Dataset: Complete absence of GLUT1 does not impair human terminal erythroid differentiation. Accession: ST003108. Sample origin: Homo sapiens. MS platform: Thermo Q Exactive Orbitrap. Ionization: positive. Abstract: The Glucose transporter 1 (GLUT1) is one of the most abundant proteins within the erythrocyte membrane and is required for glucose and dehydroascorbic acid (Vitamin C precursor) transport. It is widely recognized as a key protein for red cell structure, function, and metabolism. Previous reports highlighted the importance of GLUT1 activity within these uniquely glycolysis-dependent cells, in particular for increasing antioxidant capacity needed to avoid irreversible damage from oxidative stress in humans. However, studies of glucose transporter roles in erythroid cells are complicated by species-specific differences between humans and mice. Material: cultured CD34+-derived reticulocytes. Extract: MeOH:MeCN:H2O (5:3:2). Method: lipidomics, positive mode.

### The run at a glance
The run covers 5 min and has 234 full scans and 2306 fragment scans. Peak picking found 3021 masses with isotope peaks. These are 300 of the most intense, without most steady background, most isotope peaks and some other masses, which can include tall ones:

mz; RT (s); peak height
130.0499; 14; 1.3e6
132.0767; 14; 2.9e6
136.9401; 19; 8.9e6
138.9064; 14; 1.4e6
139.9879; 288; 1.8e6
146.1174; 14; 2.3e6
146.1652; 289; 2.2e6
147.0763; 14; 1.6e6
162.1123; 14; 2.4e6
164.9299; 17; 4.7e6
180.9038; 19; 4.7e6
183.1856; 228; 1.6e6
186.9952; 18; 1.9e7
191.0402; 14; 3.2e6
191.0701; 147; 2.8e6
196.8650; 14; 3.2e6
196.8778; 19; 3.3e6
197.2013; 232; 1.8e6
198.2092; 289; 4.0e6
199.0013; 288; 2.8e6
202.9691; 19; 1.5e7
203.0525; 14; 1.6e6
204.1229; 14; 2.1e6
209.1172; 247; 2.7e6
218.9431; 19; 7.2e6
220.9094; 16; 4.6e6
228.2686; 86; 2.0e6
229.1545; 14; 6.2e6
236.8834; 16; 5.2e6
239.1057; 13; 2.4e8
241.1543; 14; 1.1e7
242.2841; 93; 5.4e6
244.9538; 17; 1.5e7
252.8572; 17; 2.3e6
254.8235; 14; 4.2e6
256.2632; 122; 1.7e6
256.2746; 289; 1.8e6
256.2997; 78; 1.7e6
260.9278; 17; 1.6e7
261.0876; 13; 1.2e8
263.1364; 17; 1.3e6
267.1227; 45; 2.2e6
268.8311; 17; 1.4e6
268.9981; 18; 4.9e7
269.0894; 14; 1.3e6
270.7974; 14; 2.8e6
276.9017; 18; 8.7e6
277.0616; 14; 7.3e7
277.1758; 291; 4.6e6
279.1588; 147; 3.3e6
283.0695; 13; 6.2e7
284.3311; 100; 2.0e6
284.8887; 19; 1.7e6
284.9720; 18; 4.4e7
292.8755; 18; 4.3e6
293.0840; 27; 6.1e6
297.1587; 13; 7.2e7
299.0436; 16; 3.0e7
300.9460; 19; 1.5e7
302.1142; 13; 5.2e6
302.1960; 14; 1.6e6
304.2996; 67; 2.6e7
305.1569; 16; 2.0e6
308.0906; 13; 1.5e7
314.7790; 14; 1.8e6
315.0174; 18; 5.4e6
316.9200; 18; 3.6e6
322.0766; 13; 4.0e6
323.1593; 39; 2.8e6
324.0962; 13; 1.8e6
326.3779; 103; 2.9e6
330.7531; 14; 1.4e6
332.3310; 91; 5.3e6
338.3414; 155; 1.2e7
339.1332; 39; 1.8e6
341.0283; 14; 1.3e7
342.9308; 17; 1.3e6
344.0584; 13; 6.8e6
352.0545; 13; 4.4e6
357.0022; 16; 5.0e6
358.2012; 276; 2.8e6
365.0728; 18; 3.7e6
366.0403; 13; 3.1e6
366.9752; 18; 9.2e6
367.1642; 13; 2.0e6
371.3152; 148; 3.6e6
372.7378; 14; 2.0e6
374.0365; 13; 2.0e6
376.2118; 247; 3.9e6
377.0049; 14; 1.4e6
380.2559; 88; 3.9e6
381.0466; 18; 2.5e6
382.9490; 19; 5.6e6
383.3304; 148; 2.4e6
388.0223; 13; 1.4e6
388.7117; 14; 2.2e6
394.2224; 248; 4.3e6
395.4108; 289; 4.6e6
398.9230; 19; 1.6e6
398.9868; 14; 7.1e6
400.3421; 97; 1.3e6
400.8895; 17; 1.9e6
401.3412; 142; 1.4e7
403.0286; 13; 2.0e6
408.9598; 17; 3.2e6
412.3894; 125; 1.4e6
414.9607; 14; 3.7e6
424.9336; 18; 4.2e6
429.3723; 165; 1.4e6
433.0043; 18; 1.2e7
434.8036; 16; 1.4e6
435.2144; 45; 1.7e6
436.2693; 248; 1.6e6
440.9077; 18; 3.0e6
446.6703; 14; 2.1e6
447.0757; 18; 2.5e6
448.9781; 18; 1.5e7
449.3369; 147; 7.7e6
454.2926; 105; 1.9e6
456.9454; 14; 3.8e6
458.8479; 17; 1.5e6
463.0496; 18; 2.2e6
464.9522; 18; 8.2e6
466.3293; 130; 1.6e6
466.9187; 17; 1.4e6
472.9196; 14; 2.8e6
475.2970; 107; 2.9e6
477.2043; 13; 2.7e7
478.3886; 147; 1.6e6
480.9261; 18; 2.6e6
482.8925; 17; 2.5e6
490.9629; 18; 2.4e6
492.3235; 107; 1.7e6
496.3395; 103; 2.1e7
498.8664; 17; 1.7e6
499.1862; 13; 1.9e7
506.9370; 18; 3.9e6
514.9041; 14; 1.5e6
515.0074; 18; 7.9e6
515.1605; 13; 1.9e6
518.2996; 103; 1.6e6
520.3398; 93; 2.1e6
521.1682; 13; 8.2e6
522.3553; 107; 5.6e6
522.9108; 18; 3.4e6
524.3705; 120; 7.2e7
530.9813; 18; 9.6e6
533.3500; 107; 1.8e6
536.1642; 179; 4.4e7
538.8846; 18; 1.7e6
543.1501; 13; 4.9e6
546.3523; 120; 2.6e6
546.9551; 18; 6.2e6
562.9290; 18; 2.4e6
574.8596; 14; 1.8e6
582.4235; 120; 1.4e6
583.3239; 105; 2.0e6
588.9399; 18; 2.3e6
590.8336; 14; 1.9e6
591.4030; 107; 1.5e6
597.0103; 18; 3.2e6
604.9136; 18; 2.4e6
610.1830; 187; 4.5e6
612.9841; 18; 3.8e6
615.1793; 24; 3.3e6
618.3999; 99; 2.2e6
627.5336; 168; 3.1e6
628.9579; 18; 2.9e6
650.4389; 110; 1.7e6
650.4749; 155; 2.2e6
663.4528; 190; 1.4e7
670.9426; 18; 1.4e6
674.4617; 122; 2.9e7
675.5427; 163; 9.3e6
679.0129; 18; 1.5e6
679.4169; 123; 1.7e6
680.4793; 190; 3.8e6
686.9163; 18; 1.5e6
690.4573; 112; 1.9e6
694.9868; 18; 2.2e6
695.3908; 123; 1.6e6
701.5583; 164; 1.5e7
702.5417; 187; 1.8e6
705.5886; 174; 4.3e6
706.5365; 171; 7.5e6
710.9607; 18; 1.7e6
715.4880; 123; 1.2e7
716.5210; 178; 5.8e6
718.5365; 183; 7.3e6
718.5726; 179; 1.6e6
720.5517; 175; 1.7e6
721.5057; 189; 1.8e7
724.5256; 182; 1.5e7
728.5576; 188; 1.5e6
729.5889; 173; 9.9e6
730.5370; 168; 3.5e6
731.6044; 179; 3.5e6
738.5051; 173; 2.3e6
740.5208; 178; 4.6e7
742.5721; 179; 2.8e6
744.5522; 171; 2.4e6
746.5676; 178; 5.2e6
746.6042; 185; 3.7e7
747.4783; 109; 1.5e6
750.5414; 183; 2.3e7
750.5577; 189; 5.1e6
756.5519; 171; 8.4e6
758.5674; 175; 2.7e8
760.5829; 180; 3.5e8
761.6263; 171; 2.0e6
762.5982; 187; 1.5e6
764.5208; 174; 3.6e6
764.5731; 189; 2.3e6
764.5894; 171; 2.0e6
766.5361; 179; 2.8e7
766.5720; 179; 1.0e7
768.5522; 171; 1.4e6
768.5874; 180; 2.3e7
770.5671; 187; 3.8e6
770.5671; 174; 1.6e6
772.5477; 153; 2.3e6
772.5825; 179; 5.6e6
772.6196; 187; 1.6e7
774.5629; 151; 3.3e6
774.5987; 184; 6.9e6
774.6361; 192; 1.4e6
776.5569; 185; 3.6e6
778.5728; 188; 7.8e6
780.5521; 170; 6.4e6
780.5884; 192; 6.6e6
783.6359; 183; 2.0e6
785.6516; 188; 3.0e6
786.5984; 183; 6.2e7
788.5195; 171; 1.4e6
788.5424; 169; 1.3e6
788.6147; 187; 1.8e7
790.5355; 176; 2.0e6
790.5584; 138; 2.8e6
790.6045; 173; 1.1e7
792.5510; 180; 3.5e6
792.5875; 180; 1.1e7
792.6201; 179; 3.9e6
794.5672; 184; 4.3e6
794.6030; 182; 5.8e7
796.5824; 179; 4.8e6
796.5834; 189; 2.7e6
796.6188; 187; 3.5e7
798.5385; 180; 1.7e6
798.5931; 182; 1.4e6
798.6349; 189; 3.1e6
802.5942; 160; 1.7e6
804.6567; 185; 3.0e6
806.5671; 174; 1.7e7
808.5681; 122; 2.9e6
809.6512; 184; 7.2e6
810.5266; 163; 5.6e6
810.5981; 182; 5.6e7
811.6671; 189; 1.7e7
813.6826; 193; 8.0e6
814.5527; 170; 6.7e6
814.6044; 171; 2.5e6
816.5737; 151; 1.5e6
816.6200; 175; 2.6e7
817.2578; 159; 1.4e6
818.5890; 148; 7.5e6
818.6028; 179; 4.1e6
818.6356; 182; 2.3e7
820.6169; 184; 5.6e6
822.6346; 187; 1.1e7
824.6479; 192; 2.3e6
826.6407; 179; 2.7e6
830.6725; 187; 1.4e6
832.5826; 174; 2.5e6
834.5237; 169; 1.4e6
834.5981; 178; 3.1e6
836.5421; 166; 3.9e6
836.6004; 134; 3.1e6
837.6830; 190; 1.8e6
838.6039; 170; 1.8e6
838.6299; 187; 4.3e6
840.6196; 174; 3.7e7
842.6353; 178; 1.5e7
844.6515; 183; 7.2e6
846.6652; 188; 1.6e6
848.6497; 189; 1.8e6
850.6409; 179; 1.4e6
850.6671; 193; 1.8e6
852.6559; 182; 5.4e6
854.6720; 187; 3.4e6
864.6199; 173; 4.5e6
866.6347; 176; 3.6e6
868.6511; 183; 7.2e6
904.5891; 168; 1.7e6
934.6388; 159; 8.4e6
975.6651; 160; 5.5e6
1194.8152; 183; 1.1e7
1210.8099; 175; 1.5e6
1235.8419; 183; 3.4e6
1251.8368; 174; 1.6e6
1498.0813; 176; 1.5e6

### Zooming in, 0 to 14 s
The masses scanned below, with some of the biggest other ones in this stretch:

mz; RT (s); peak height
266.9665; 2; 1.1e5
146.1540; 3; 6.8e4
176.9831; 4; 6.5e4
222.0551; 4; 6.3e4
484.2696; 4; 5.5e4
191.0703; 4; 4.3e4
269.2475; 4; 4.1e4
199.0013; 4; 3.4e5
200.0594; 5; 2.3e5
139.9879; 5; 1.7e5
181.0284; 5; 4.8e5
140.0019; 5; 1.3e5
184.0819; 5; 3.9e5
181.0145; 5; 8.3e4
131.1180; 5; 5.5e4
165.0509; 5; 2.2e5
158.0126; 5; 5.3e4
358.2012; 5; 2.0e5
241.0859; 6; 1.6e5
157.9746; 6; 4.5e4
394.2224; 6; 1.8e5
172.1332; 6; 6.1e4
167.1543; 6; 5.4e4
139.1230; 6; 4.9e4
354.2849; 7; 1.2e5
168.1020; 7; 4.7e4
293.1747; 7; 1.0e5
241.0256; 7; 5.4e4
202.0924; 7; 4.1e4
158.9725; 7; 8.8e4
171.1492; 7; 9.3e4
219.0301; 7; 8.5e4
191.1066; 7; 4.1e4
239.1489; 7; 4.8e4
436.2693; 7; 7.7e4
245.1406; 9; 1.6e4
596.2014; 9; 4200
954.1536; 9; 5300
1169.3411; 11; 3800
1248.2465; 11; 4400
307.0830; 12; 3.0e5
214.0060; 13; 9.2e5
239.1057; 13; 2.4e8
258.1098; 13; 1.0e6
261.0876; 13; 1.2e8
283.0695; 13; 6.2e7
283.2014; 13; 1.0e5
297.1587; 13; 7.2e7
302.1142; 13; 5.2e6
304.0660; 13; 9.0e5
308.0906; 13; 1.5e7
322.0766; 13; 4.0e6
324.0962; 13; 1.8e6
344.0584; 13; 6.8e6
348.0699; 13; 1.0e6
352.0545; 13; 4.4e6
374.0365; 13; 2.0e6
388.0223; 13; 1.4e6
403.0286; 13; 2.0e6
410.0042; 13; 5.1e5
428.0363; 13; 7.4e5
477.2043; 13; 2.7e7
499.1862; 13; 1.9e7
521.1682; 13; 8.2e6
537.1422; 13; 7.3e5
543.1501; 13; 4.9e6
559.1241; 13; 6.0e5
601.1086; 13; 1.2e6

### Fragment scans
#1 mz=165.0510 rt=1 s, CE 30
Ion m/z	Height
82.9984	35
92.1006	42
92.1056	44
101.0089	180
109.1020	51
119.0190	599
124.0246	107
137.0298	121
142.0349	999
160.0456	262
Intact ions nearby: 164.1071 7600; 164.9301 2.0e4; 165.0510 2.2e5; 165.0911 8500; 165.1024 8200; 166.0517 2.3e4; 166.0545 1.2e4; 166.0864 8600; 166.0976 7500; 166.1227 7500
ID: Likely magnesium adduct ion: MgC6H9N2O2+.

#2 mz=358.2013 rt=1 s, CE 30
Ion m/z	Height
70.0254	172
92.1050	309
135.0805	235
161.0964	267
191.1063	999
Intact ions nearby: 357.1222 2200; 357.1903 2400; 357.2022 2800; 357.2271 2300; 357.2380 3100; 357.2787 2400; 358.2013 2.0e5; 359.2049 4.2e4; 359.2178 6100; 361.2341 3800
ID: [M+NH4]+ of C21H24O4, probably Bisphenol A diglycidyl ether, CC(C)(c1ccc(OCC2CO2)cc1)c1ccc(OCC2CO2)cc1. Likely class: Benzene and substituted derivatives.
Fragment ions:
m/z 135.0805 C9H11O+
m/z 161.0964 C11H13O+
m/z 191.1063 C12H15O2+ (piece *C(C)(C)c1ccc(OCC2CO2)cc1)
Structure candidates for C21H24O4 [M+NH4]+, most likely first:
Bisphenol A diglycidyl ether, CC(C)(c1ccc(OCC2CO2)cc1)c1ccc(OCC2CO2)cc1 (0.80)
none of these (0.20)

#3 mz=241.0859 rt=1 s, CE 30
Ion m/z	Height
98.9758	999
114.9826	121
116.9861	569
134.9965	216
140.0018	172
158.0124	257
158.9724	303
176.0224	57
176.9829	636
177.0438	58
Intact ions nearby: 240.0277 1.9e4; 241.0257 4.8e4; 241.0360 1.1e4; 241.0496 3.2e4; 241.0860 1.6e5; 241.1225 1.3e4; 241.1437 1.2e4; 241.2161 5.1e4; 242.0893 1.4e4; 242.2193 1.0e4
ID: Likely calcium adduct ion: CaC9H17N2O3+. The spectrum may be mixed.

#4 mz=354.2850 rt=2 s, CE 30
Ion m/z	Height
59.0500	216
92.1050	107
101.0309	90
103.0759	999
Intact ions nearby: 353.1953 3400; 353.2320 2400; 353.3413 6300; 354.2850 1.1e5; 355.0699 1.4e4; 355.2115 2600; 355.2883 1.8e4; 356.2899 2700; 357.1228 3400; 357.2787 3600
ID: Ion formula probably C17H40NO6+.
Fragment ions:
m/z 59.0500 C3H7O+
m/z 103.0759 C5H11O2+
Structure candidates for C17H36O6 [M+NH4]+, most likely first:
COCCOCCOCCOCCOCCOCCCC(C)C (0.08)
CCCCCCOCCOCCOCCOCCOCCOC (0.04)
none of these (0.88)

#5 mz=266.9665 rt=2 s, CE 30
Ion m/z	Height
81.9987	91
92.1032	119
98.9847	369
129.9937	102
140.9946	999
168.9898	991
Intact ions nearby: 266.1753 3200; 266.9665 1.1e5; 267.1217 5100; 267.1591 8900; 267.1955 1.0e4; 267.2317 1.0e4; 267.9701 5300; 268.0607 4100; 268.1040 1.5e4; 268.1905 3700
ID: Tentatively 2,3-Bisphosphoglyceric acid, O=C(O)C(COP(=O)(O)O)OP(=O)(O)O (C3H8O10P2, [M+H]+). Likely class: Organic phosphonic acids and derivatives.
Fragment ions:
m/z 98.9847 H4O4P+
m/z 140.9946 C2H6O5P+
m/z 168.9898 C3H6O6P+
Structure candidates for C3H8O10P2 [M+H]+, most likely first:
2,3-Bisphosphoglyceric acid, O=C(O)C(COP(=O)(O)O)OP(=O)(O)O (0.57)
1,3-Bisphosphoglyceric acid, O=C(OP(=O)(O)O)C(O)COP(=O)(O)O (0.09)
(1,2-dihydroxy-3-oxo-3-phosphonooxypropyl)phosphonic acid, O=C(OP(=O)(O)O)C(O)C(O)P(=O)(O)O (0.03)
none of these (0.31)

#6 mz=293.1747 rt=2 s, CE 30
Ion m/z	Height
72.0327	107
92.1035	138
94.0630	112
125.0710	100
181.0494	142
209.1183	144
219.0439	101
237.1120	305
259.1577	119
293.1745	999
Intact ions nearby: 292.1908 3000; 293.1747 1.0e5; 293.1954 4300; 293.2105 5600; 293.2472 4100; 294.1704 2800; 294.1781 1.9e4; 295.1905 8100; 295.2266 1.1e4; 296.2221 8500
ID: Ion formula probably C17H25O4+.

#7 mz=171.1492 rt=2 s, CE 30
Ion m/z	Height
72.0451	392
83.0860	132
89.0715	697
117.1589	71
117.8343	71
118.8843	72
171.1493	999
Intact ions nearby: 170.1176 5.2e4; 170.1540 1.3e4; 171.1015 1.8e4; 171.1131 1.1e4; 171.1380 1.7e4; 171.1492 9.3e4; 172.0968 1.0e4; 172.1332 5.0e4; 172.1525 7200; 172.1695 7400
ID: C9H19N2O+; most likely C9H18N2O as [M+H]+. No structure assigned.
Fragment ions:
m/z 72.0451 C3H6NO+
m/z 83.0860 C6H11+
m/z 89.0715 C3H9N2O+
m/z 171.1493 C9H19N2O+ (precursor)
Structure candidates for C9H18N2O [M+H]+, most likely first:
3-Cyclohexyl-1,1-dimethylurea, CN(C)C(=O)NC1CCCCC1 (0.14)
none of these (0.86)

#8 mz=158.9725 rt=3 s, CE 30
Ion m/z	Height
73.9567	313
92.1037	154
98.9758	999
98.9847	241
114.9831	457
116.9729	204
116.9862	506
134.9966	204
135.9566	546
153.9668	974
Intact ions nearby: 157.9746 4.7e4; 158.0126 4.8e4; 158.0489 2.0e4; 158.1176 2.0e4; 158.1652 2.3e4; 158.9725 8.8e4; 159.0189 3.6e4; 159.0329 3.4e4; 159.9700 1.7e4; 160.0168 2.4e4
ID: Likely inorganic or metal-containing ion. The spectrum may be mixed.

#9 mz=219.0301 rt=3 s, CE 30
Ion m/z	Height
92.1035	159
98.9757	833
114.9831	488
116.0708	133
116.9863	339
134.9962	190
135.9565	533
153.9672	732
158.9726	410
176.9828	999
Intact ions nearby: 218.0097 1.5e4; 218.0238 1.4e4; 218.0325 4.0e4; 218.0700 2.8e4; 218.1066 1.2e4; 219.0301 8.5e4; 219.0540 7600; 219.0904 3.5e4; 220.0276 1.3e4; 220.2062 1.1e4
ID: Likely inorganic or metal-containing ion. The spectrum may be mixed.

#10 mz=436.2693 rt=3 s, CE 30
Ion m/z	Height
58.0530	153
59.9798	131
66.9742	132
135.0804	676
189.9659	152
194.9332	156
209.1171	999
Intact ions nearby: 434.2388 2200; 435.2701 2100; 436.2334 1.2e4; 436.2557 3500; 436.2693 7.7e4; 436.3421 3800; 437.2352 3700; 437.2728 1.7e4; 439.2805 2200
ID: [M+NH4]+ of C24H34O6, probably CC(C)OCC(O)COc1ccc(C(C)(C)c2ccc(OCC(O)CO)cc2)cc1. Likely class: Benzene and substituted derivatives. This scan alone may not settle the call.
Fragment ions:
m/z 135.0804 C9H11O+
m/z 209.1171 C12H17O3+
Structure candidates for C24H34O6 [M+NH4]+, most likely first:
CC(C)OCC(O)COc1ccc(C(C)(C)c2ccc(OCC(O)CO)cc2)cc1 (0.73)
none of these (0.27)

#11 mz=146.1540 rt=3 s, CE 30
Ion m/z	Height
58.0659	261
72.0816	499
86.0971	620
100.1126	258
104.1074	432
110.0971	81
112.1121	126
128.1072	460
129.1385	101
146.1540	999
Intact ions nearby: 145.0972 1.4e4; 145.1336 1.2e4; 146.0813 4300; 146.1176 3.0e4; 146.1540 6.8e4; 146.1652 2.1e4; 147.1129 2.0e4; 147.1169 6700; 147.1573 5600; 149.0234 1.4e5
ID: C8H20NO+; most likely C8H19NO as [M+H]+. No structure assigned. Likely class: Organonitrogen compounds.
Fragment ions:
m/z 58.0659 C3H8N+
m/z 72.0816 C4H10N+
m/z 86.0971 C5H12N+
m/z 100.1126 C6H14N+
m/z 104.1074 C5H14NO+
m/z 112.1121 C7H14N+
m/z 146.1540 C8H20NO+ (precursor)

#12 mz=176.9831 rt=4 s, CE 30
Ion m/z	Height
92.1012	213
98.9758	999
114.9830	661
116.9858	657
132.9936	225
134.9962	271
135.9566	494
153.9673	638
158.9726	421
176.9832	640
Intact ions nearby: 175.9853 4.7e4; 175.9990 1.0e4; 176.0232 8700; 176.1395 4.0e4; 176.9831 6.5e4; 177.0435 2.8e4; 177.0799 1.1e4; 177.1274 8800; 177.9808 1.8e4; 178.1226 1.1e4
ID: Likely inorganic or metal-containing ion. The spectrum may be mixed.

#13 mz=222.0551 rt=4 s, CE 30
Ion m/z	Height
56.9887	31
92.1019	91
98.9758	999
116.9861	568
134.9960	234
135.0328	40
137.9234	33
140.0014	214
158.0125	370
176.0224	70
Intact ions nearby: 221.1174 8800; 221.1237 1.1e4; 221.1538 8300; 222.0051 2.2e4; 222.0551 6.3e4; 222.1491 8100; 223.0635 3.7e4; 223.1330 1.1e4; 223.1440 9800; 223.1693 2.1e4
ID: Likely calcium adduct ion: CaC8H12N3O2+.

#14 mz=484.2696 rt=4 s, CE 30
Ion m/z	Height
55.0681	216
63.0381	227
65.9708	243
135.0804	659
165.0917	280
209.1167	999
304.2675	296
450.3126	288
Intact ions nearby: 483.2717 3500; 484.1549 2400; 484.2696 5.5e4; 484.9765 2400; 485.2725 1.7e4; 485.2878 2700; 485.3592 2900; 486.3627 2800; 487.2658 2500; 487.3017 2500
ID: The ion is C28H38NO6+. This scan alone may not settle the call.

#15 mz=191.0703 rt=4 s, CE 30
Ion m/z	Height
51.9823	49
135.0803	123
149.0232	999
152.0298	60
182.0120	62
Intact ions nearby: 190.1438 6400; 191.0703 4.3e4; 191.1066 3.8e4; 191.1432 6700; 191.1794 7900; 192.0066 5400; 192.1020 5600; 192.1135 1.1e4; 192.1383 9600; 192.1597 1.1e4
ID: The ion is C11H11O3+. This scan alone may not settle the call. The spectrum may be mixed.
Fragment ions:
m/z 135.0803 C9H11O+
m/z 149.0232 C8H5O3+
Structure candidates for C11H12O4 [M+H-H2O]+, most likely first:
2-propoxycarbonylbenzoic acid, CCCOC(=O)c1ccccc1C(=O)O (0.19)
none of these (0.81)

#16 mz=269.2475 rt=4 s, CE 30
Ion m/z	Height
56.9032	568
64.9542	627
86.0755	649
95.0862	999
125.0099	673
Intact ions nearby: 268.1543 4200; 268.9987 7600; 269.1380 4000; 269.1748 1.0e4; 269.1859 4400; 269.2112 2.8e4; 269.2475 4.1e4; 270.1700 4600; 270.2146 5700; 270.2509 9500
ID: Ion formula probably C17H33O2+. Much of the strong signal is not assigned to this ion. The spectrum may be mixed.

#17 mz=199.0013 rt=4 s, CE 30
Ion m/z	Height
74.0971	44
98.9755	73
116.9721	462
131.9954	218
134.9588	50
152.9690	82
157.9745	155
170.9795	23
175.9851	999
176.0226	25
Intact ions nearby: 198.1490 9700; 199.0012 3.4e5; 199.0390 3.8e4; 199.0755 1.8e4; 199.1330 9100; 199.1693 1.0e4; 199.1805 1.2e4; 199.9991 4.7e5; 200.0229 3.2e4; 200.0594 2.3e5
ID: Likely inorganic or metal-containing ion.

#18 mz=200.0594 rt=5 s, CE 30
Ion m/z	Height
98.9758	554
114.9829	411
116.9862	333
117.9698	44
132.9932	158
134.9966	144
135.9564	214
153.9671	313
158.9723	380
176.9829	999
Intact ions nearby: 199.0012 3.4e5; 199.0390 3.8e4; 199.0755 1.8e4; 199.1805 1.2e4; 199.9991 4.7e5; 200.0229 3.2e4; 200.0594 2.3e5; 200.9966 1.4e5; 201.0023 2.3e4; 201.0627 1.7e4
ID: Likely calcium adduct ion: CaC8H13N2Na+. This scan alone may not settle the call. The spectrum may be mixed.

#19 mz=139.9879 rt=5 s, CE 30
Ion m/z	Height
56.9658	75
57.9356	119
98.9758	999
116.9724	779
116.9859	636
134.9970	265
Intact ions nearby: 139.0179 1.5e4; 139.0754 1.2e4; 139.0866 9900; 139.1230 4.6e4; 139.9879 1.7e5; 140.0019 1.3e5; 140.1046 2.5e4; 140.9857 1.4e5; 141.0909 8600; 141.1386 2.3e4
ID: Likely inorganic or metal-containing ion. The spectrum may be mixed.

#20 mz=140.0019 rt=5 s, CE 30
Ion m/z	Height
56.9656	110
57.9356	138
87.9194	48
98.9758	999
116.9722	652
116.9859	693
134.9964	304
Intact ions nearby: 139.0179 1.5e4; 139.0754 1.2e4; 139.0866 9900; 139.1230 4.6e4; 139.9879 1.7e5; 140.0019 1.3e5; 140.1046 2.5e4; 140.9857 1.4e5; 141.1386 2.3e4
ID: Likely inorganic or metal-containing ion. The spectrum may be mixed.

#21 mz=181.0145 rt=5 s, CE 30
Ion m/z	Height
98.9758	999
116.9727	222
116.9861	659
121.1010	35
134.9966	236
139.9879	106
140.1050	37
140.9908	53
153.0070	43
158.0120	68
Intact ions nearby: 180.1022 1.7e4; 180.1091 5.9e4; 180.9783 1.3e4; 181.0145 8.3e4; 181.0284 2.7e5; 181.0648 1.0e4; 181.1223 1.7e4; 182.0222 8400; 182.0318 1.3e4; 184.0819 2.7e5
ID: Likely inorganic or metal-containing ion. The spectrum may be mixed.

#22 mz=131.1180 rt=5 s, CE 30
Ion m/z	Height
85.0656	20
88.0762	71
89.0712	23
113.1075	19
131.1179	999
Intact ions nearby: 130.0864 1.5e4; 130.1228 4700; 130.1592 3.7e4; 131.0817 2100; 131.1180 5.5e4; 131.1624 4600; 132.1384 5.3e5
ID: C6H15N2O+; most likely C6H14N2O as [M+H]+. No structure assigned.
Fragment ions:
m/z 85.0656 C5H9O+
m/z 88.0762 C4H10NO+
m/z 89.0712 C3H9N2O+
m/z 113.1075 C6H13N2+
m/z 131.1179 C6H15N2O+ (precursor)

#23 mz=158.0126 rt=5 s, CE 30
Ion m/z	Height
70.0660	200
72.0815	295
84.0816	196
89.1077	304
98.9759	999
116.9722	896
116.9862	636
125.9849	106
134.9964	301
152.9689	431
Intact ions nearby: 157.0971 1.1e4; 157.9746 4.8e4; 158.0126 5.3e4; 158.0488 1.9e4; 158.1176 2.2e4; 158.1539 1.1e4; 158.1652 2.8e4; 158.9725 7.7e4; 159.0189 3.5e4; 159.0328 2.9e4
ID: Likely inorganic or metal-containing ion. The spectrum may be mixed.

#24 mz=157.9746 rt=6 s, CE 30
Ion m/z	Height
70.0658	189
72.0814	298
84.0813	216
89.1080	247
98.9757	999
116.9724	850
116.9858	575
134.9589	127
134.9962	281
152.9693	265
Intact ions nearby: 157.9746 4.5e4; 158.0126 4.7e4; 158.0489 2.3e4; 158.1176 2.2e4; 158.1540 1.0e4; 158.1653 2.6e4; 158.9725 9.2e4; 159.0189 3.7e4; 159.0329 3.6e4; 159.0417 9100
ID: Likely inorganic or metal-containing ion. The spectrum may be mixed.

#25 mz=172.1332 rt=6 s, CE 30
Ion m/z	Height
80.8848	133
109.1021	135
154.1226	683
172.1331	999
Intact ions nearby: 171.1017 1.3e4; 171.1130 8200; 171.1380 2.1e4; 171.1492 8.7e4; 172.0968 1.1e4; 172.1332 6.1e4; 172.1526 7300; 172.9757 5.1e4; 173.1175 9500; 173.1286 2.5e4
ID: C9H18NO2+; most likely C9H17NO2 as [M+H]+. No structure assigned.
Fragment ions:
m/z 109.1021 C8H13+
m/z 154.1226 C9H16NO+
m/z 172.1331 C9H18NO2+ (precursor)
Structure candidates for C9H17NO2 [M+H]+, most likely first:
gabapentin, NCC1(CC(=O)O)CCCCC1 (0.36)
none of these (0.64)

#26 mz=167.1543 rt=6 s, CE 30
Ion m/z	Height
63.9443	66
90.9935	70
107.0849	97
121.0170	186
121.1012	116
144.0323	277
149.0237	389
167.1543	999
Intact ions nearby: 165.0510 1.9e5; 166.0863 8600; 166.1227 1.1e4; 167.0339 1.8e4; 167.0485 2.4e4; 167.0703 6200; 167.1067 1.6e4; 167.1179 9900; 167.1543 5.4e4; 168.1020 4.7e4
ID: Ion formula probably C10H19N2+. The call may need more than this one scan. The spectrum may be mixed.

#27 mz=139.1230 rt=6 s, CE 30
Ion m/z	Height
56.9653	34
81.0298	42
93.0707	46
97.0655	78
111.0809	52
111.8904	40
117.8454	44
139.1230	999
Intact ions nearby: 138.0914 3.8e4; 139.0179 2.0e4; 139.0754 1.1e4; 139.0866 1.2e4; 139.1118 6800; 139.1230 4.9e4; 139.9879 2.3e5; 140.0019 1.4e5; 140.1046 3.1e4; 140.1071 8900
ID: Ion formula probably C8H15N2+. This scan alone may not settle the call. The spectrum may be mixed.

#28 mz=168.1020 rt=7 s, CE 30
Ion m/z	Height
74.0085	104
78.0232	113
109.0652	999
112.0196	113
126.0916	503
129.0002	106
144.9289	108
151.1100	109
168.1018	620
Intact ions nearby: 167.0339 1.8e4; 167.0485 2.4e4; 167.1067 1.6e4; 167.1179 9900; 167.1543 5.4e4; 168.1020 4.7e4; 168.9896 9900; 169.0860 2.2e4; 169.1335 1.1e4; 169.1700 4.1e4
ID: The ion is C9H14NO2+.
Fragment ions:
m/z 109.0652 C7H9O+
m/z 126.0916 C7H12NO+
m/z 168.1018 C9H14NO2+ (precursor)
Structure candidates for C9H10O2 [M+NH4]+, most likely first:
p-Tolyl acetate, CC(=O)Oc1ccc(C)cc1 (0.29)
o-Tolyl acetate, CC(=O)Oc1ccccc1C (0.04)
none of these (0.67)

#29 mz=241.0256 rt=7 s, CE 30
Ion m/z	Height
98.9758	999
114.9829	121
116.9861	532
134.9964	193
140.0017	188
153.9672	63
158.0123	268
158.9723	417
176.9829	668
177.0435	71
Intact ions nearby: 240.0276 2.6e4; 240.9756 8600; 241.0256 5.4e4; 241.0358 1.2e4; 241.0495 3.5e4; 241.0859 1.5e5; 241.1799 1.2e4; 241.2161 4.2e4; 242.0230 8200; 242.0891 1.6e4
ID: Likely inorganic or metal-containing ion. The spectrum may be mixed.

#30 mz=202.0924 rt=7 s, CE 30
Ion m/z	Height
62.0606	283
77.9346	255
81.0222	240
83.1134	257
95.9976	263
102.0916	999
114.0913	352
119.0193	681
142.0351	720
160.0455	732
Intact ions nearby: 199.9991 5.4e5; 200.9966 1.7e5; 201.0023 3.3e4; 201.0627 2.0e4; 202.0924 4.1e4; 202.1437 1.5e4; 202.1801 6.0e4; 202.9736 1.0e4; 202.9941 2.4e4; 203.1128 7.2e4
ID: Neutral losses: C3H6 to 160.0455. Fragments with one fitting formula: 62.0606 C2H8NO+. Formula: undetermined. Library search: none. The spectrum may be mixed.

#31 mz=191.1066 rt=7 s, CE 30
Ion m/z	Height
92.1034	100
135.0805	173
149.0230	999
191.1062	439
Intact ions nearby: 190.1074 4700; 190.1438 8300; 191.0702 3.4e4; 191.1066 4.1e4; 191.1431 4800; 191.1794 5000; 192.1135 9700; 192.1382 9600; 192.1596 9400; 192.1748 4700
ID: The ion is C12H15O2+. This ion alone may not settle the call. Much of the strong signal is not assigned to this ion. The spectrum may be mixed.

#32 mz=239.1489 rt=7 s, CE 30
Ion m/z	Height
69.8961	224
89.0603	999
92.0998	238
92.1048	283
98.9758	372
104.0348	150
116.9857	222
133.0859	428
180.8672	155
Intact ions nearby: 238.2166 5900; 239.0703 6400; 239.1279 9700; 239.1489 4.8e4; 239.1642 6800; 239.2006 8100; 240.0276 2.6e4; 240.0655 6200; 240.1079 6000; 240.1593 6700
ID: Tentatively pentaethylene glycol, OCCOCCOCCOCCOCCO (C10H22O6, [M+H]+). Much of the strong signal is not assigned to this ion. The spectrum may be mixed.

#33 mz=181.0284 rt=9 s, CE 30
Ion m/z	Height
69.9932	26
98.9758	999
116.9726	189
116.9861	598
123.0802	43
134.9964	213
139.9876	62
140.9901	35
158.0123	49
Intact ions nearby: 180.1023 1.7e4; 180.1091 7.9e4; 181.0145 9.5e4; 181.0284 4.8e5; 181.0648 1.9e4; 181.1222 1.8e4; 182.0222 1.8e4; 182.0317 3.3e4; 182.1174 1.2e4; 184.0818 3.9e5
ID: Likely inorganic or metal-containing ion.

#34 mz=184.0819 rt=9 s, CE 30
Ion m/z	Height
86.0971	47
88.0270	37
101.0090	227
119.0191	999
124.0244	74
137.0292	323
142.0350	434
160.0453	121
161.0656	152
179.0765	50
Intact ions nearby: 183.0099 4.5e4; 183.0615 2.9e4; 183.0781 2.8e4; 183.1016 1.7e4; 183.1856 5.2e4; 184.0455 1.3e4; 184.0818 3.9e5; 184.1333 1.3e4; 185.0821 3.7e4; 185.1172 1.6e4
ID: Likely magnesium adduct ion: MgC7H14NO3+.

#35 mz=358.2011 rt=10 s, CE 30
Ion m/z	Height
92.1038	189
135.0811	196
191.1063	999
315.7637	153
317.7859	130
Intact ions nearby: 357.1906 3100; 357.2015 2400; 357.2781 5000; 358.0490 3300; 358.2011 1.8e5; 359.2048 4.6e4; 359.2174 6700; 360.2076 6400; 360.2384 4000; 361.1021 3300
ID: [M+NH4]+ of C21H24O4; a weak lead is Bisphenol A diglycidyl ether, CC(C)(c1ccc(OCC2CO2)cc1)c1ccc(OCC2CO2)cc1 or something close to it.
Fragment ions:
m/z 135.0811 C9H11O+
m/z 191.1063 C12H15O2+
Structure candidates for C21H24O4 [M+NH4]+, most likely first:
Bisphenol A diglycidyl ether, CC(C)(c1ccc(OCC2CO2)cc1)c1ccc(OCC2CO2)cc1 (0.48)
none of these (0.52)

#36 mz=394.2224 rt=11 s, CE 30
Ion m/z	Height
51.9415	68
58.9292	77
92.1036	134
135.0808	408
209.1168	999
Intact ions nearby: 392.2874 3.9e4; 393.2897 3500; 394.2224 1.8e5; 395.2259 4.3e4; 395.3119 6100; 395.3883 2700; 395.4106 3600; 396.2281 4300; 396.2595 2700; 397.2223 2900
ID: The ion is C21H32NO6+. This scan alone may not settle the call.

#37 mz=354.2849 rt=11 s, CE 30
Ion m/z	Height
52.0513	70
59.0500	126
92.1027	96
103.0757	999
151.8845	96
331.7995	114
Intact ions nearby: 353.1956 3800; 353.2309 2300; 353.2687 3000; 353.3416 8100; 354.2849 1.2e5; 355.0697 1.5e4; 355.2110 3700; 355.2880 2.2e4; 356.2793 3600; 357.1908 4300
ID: Ion formula probably C17H40NO6+. Likely class: Organooxygen compounds.
Fragment ions:
m/z 59.0500 C3H7O+
m/z 103.0757 C5H11O2+
Structure candidates for C17H36O6 [M+NH4]+, most likely first:
CCCCCCOCCOCCOCCOCCOCCOC (0.11)
1,7-bis[2-(2-methoxyethoxy)ethoxy]heptane, COCCOCCOCCCCCCCOCCOCCOC (0.03)
none of these (0.86)

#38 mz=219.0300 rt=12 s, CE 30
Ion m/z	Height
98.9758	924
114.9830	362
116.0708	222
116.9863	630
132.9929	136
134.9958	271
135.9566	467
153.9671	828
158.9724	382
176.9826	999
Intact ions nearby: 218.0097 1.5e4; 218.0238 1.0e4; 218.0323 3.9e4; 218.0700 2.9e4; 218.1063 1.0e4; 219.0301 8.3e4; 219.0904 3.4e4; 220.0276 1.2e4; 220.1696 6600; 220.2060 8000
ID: Likely inorganic or metal-containing ion. The spectrum may be mixed.

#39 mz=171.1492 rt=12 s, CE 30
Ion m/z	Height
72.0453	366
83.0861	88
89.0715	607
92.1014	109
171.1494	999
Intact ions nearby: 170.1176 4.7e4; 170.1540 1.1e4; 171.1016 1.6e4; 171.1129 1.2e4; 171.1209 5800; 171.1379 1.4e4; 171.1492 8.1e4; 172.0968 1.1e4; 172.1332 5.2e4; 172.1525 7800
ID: Tentatively 3-Cyclohexyl-1,1-dimethylurea, CN(C)C(=O)NC1CCCCC1 (C9H18N2O, [M+H]+).
Fragment ions:
m/z 72.0453 C3H6NO+
m/z 83.0861 C6H11+
m/z 89.0715 C3H9N2O+
m/z 171.1494 C9H19N2O+ (precursor)
Structure candidates for C9H18N2O [M+H]+, most likely first:
3-Cyclohexyl-1,1-dimethylurea, CN(C)C(=O)NC1CCCCC1 (0.54)
none of these (0.46)

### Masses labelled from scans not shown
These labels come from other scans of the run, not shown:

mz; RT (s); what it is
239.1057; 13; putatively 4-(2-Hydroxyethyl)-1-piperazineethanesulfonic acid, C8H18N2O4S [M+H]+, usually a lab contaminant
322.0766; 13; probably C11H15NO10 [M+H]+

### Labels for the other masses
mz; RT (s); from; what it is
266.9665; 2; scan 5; tentatively 2,3-Bisphosphoglyceric acid, C3H8O10P2 [M+H]+
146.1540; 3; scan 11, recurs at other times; probably C8H19NO [M+H]+ (perhaps background, or a peak's tail)
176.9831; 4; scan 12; probably an inorganic or metal-containing ion
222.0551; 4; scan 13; probably a calcium adduct ion
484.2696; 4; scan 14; probably C28H38NO6+
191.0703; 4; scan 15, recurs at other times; probably C11H11O3+ (the spectrum may be mixed) (perhaps background, or a peak's tail)
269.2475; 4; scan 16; tentatively C17H33O2+ (the spectrum may be mixed)
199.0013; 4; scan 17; probably an inorganic or metal-containing ion
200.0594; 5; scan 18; probably a calcium adduct ion
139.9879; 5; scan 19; probably an inorganic or metal-containing ion
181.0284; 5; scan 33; probably an inorganic or metal-containing ion
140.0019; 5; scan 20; probably an inorganic or metal-containing ion
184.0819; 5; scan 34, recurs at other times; probably a magnesium adduct ion (perhaps background, or a peak's tail)
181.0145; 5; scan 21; probably an inorganic or metal-containing ion
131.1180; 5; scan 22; probably C6H14N2O [M+H]+
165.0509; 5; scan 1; probably a magnesium adduct ion
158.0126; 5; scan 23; probably an inorganic or metal-containing ion
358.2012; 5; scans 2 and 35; likely Bisphenol A diglycidyl ether, C21H24O4 [M+NH4]+, usually a lab contaminant
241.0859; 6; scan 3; probably a calcium adduct ion
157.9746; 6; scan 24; probably an inorganic or metal-containing ion
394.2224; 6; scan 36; probably C21H32NO6+
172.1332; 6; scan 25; probably C9H17NO2 [M+H]+
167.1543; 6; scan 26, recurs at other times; tentatively C10H19N2+ (the spectrum may be mixed) (perhaps background, or a peak's tail)
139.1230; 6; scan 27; tentatively C8H15N2+ (the spectrum may be mixed)
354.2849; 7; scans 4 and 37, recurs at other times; tentatively C17H40NO6+ (perhaps background, or a peak's tail)
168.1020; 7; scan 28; C9H14NO2+
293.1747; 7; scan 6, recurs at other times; tentatively C17H25O4+ (perhaps background, or a peak's tail)
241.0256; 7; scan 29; probably an inorganic or metal-containing ion
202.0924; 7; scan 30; unlabelled
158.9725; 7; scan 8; probably an inorganic or metal-containing ion
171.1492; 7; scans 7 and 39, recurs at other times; tentatively 3-Cyclohexyl-1,1-dimethylurea, C9H18N2O [M+H]+ (perhaps background, or a peak's tail)
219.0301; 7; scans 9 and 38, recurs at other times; probably an inorganic or metal-containing ion (perhaps background, or a peak's tail)
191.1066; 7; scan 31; probably C12H15O2+ (the spectrum may be mixed)
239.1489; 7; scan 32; tentatively pentaethylene glycol, C10H22O6 [M+H]+ (the spectrum may be mixed), usually a lab contaminant
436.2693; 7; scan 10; likely CC(C)OCC(O)COc1ccc(C(C)(C)c2ccc(OCC(O)CO)cc2)cc1, C24H34O6 [M+NH4]+, usually a lab contaminant
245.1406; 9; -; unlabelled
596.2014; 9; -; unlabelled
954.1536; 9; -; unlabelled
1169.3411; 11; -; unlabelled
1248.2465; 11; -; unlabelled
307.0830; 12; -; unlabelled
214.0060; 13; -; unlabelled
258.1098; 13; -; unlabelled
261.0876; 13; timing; probably [M+Na]+ of the molecule that gives 239.1057 (C8H18N2O4S), usually a lab contaminant
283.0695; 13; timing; probably [M+2Na-H]+ of the molecule that gives 239.1057 (C8H18N2O4S), usually a lab contaminant
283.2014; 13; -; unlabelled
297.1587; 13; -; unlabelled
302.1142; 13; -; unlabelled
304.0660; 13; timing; probably [M+H-H2O]+ of the molecule that gives 322.0766 (C11H15NO10)
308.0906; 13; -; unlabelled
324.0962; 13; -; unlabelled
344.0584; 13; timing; probably [M+Na]+ of the molecule that gives 322.0766 (C11H15NO10)
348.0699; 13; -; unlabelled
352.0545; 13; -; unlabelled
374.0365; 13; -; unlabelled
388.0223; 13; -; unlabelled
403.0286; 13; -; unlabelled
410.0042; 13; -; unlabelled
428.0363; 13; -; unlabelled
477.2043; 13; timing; probably [2M+H]+ of the molecule that gives 239.1057 (C8H18N2O4S), usually a lab contaminant
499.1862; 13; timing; probably [2M+Na]+ of the molecule that gives 239.1057 (C8H18N2O4S), usually a lab contaminant
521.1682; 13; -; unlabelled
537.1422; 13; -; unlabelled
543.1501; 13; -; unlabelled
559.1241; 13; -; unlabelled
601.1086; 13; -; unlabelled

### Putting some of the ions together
- At 13 s, 5 masses probably come from one molecule, putatively 4-(2-Hydroxyethyl)-1-piperazineethanesulfonic acid (C8H18N2O4S), usually a lab contaminant: 239.1057 [M+H]+, 261.0876 [M+Na]+, 283.0695 [M+2Na-H]+, 477.2043 [2M+H]+ and 499.1862 [2M+Na]+.
- At 13 s, 3 masses probably come from one molecule, C11H15NO10: 322.0766 [M+H]+, 344.0584 [M+Na]+ and 304.0660 [M+H-H2O]+.